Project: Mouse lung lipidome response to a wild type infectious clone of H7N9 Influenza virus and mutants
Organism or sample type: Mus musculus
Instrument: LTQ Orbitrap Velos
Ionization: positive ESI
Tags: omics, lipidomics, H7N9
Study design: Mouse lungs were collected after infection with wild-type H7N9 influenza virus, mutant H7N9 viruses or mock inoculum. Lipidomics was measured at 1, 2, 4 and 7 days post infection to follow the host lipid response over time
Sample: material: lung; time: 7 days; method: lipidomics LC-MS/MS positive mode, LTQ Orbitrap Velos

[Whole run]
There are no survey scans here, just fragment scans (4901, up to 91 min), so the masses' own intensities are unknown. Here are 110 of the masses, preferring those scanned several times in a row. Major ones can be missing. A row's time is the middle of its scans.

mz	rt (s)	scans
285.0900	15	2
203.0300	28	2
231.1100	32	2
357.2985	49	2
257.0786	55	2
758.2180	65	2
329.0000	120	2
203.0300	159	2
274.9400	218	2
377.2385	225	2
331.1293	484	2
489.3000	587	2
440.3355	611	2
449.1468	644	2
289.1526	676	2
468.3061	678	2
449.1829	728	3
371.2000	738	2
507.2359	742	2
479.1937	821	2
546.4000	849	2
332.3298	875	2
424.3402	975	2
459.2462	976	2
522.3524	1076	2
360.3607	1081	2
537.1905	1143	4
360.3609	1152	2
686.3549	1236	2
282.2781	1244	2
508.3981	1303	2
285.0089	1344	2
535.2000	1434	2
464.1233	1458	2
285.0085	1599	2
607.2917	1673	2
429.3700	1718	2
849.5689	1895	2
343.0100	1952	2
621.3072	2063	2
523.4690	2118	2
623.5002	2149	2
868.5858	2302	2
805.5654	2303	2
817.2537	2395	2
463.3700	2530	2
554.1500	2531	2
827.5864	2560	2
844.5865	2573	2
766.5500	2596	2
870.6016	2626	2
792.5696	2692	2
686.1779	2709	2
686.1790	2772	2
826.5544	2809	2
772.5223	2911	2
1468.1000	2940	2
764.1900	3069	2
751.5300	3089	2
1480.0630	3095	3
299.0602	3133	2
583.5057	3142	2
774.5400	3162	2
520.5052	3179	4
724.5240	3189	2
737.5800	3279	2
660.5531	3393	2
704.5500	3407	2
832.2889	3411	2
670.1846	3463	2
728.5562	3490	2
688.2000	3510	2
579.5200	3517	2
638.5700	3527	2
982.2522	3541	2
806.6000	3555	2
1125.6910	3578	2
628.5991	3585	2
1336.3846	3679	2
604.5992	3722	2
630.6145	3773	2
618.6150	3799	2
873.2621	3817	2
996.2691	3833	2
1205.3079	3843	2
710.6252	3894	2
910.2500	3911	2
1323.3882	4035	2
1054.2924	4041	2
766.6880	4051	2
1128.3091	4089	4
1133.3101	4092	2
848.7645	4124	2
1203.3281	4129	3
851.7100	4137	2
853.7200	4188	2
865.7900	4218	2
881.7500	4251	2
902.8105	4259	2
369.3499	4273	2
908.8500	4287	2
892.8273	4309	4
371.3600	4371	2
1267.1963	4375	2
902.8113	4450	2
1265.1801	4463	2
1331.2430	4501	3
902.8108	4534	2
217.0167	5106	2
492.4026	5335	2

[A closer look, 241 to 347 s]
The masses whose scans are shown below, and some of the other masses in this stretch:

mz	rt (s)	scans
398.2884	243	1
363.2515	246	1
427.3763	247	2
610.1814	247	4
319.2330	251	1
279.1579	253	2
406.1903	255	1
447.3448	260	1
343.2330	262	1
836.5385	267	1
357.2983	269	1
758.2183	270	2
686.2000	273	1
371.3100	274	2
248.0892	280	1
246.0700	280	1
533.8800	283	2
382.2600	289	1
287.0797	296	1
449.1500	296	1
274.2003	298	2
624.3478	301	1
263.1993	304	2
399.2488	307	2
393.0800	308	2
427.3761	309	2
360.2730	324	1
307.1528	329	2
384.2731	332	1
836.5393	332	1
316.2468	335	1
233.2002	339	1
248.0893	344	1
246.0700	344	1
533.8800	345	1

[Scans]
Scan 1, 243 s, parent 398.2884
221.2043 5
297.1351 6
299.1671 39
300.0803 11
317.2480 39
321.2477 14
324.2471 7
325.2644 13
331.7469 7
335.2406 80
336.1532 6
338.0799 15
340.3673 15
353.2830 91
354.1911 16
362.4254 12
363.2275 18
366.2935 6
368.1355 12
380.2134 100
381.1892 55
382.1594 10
Tentative composition C22H40NO5+. A better scan would help confirm this. Some main peaks are unassigned, so the spectrum may be mixed.

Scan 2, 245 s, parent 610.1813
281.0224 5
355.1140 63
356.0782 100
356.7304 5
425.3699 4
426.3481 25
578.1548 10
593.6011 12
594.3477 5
Reads as siloxane background ion. A better scan would help confirm this.

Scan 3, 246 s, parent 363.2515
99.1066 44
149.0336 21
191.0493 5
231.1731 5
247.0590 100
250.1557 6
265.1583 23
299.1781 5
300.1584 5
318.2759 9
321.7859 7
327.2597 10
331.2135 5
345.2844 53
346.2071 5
Tentative composition C22H35O4+. A better scan would help confirm this. Some main peaks are unassigned, so the spectrum may be mixed.

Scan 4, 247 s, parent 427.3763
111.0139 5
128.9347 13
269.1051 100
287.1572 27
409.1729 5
Tentative composition C26H51O4+. Some main peaks are unassigned, so the spectrum may be mixed.

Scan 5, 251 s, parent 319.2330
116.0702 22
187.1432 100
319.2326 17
Ion C14H31N4O4+, likely [M+H]+ of C14H30N4O4; structure open.
Annotated peaks:
319.2326: precursor
187.1432: C9H19N2O2+
116.0702: C5H10NO2+
Chance of each structure for C14H30N4O4 [M+H]+:
0.20 COC(=O)NCCCNCCCCNCCCNC(=O)OC (in silico)
0.80 other

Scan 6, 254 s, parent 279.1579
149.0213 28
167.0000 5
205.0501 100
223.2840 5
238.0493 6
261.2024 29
Ion formula C16H23O4+; adduct and structure open. A better scan would help confirm this. Some main peaks are unassigned, so the spectrum may be mixed.

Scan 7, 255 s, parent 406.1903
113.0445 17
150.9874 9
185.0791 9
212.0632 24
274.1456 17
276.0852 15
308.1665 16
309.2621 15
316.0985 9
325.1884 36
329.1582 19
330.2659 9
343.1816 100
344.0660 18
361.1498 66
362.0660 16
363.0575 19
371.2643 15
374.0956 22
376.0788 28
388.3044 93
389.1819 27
Tentative composition C24H25FN3O2+.

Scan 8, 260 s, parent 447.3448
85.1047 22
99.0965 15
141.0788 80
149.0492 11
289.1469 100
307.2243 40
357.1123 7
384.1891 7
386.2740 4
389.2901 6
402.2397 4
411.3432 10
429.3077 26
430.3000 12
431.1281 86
Tentative composition C28H47O4+. Some main peaks are unassigned, so the spectrum may be mixed.

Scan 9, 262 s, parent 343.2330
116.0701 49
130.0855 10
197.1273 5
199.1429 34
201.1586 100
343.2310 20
Low-mass fragments fit 116.0701 C5H10NO2+. Formula candidates: C16H31N4O4+ 0.13. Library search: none.

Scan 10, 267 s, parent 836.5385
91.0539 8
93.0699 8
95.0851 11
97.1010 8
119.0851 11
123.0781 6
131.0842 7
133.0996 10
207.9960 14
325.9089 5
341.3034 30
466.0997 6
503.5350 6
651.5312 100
PS 40:6, C46H78NO10P, [M+H]+; phosphatidylserine by its class-specific fragments.
Annotated peaks:
341.3034: C21H41O3+
131.0842: C10H11+
119.0851: C9H11+
97.1010: C7H13+
95.0851: C7H11+
93.0699: C7H9+
91.0539: C7H7+

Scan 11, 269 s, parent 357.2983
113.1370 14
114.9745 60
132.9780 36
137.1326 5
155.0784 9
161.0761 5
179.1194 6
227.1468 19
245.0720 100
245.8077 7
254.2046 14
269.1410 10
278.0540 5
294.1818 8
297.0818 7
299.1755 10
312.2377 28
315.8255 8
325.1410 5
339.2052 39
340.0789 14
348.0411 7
Tentative composition C21H41O4+. A better scan would help confirm this. Some main peaks are unassigned, so the spectrum may be mixed.

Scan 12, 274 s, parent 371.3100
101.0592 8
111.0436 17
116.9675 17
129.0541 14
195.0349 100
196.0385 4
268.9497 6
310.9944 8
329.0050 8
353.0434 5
Low-mass fragments fit 129.0541 C6H9O3+, 111.0436 C6H7O2+, 101.0592 C5H9O2+. No formula scored well. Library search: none.

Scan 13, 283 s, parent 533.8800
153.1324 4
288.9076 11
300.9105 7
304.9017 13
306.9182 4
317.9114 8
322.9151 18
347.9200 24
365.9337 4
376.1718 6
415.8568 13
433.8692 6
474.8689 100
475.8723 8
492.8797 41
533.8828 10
Reads as inorganic or metal-containing ion.

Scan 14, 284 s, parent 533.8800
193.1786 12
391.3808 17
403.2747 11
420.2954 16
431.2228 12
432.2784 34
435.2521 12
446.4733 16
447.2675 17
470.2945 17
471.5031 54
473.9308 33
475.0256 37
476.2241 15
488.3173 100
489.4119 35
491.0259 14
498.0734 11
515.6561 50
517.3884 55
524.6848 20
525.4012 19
Reads as inorganic or metal-containing ion. A better scan would help confirm this.

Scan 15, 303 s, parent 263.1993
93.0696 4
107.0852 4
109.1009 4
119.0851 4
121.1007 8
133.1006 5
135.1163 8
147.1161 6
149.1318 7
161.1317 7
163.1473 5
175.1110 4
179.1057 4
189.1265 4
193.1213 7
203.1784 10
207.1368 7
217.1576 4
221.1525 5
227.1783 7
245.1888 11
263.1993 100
Ion formula C17H27O2+; adduct and structure open.
Annotated peaks:
263.1993: precursor
245.1888: C17H25O+
227.1783: C17H23+
221.1525: C14H21O2+
217.1576: C15H21O+
207.1368: C13H19O2+
203.1784: C15H23+
193.1213: C12H17O2+
189.1265: C13H17O+
179.1057: C11H15O2+
175.1110: C12H15O+
163.1473: C12H19+
161.1317: C12H17+
149.1318: C11H17+
147.1161: C11H15+
135.1163: C10H15+
133.1006: C10H13+
121.1007: C9H13+
119.0851: C9H11+
109.1009: C8H13+
107.0852: C8H11+
93.0696: C7H9+

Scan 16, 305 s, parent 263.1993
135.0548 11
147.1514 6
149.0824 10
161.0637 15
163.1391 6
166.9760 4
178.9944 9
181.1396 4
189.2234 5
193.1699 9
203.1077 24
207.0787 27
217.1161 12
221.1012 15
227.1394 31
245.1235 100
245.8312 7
Ion formula C17H27O2+; adduct and structure open. A better scan would help confirm this. Some main peaks are unassigned, so the spectrum may be mixed.

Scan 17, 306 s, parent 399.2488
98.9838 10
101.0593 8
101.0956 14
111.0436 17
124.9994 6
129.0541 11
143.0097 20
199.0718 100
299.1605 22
Tentative: Tri(butoxyethyl)phosphate (C18H39O7P, [M+H]+), O(CCCC)CCOP(=O)(OCCOCCCC)OCCOCCCC, or a close isomer.
Annotated peaks:
299.1605: C12H28O6P+
199.0718: C6H16O5P+
143.0097: C2H8O5P+
124.9994: C2H6O4P+
101.0956: C6H13O+
98.9838: H4O4P+

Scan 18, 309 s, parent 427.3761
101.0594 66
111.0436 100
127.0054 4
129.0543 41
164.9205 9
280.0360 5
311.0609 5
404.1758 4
Ion C26H51O4+, likely [M+H]+ of C26H50O4; structure open.
Annotated peaks:
129.0543: C6H9O3+
111.0436: C6H7O2+
101.0594: C5H9O2+
Chance of each structure for C26H50O4 [M+H]+:
0.21 bis(8-methylnonyl) hexanedioate, CC(C)CCCCCCCOC(=O)CCCCC(=O)OCCCCCCCC(C)C
0.08 didecyl hexanedioate, CCCCCCCCCCOC(=O)CCCCC(=O)OCCCCCCCCCC
0.03 bis(5-methyl-2-propan-2-ylhexyl) hexanedioate, CC(C)CCC(COC(=O)CCCCC(=O)OCC(CCC(C)C)C(C)C)C(C)C
0.68 other

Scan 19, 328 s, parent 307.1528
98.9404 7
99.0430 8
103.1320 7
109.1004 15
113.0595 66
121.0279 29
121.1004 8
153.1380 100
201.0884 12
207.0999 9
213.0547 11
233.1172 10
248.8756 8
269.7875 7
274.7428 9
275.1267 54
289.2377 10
Tentative composition C17H23O5+.
Annotated peaks:
275.1267: C16H19O4+
233.1172: C14H17O3+
207.0999: C12H15O3+
121.1004: C9H13+
121.0279: C7H5O2+
113.0595: C6H9O2+
109.1004: C8H13+
99.0430: C5H7O2+
Chance of each structure for C17H22O5 [M+H]+:
0.10 butyl 2-(4-methoxy-2-methylidenebutanoyl)oxybenzoate, C=C(CCOC)C(=O)Oc1ccccc1C(=O)OCCCC
0.05 COC(=O)CCc1c(OC)cc2c(c1OC)C=CC(C)(C)O2
0.85 other

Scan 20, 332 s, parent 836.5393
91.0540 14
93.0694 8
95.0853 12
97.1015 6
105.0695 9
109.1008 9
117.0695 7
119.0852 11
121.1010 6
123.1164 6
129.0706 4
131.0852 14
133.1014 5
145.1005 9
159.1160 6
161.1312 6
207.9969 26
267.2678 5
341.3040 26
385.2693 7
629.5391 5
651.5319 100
[M+H]+ of PS 40:6, C46H78NO10P (rule-based lipid annotation).
Annotated peaks:
385.2693: C18H42O6P+
341.3040: C21H41O3+
267.2678: C18H35O+
161.1312: C12H17+
159.1160: C12H15+
145.1005: C11H13+
133.1014: C10H13+
131.0852: C10H11+
123.1164: C9H15+
121.1010: C9H13+
119.0852: C9H11+
117.0695: C9H9+
109.1008: C8H13+
105.0695: C8H9+
97.1015: C7H13+
95.0853: C7H11+
93.0694: C7H9+
91.0540: C7H7+

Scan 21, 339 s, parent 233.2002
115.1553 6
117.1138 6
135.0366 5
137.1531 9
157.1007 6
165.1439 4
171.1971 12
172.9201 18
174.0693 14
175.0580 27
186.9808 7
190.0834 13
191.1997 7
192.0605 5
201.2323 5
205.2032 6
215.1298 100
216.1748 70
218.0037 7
Losses from the precursor: NH3 to 216.1748. No formula scored well. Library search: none.

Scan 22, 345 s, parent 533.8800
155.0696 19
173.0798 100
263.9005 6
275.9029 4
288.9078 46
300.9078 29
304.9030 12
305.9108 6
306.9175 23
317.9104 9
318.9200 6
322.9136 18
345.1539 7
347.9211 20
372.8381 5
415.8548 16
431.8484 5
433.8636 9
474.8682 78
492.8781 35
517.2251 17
Reads as inorganic or metal-containing ion.

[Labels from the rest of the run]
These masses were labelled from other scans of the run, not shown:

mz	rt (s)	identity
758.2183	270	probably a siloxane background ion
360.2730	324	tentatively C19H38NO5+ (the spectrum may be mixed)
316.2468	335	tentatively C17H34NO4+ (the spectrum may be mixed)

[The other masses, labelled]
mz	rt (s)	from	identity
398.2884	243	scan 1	tentatively C22H40NO5+ (the spectrum may be mixed)
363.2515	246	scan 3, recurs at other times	tentatively C22H35O4+ (the spectrum may be mixed) (perhaps background, or a peak's tail)
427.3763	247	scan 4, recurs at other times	tentatively C26H51O4+ (the spectrum may be mixed) (perhaps background, or a peak's tail)
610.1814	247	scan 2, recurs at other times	probably a siloxane background ion (perhaps background, or a peak's tail)
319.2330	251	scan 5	probably C14H30N4O4 [M+H]+
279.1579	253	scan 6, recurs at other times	probably C16H23O4+ (the spectrum may be mixed) (perhaps background, or a peak's tail)
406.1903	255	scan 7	tentatively C24H25FN3O2+
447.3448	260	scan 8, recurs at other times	tentatively C28H47O4+ (the spectrum may be mixed) (perhaps background, or a peak's tail)
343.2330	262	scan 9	not assigned
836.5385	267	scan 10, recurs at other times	PS 40:6, C46H78NO10P [M+H]+ (perhaps background, or a peak's tail)
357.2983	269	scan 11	tentatively C21H41O4+ (the spectrum may be mixed)
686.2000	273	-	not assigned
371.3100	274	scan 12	not assigned
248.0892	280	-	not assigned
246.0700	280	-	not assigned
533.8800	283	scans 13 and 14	probably an inorganic or metal-containing ion
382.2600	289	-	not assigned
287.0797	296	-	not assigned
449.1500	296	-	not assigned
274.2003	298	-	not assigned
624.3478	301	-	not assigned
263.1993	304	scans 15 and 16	C17H27O2+
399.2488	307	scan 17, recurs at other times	tentatively Tri(butoxyethyl)phosphate or an isomer, C18H39O7P [M+H]+, usually a lab contaminant (perhaps background, or a peak's tail)
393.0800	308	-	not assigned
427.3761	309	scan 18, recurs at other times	probably C26H50O4 [M+H]+ (perhaps background, or a peak's tail)
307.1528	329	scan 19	tentatively C17H23O5+
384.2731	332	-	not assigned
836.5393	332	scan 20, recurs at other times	PS 40:6, C46H78NO10P [M+H]+ (perhaps background, or a peak's tail)
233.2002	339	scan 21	not assigned
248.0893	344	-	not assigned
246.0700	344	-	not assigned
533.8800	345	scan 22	probably an inorganic or metal-containing ion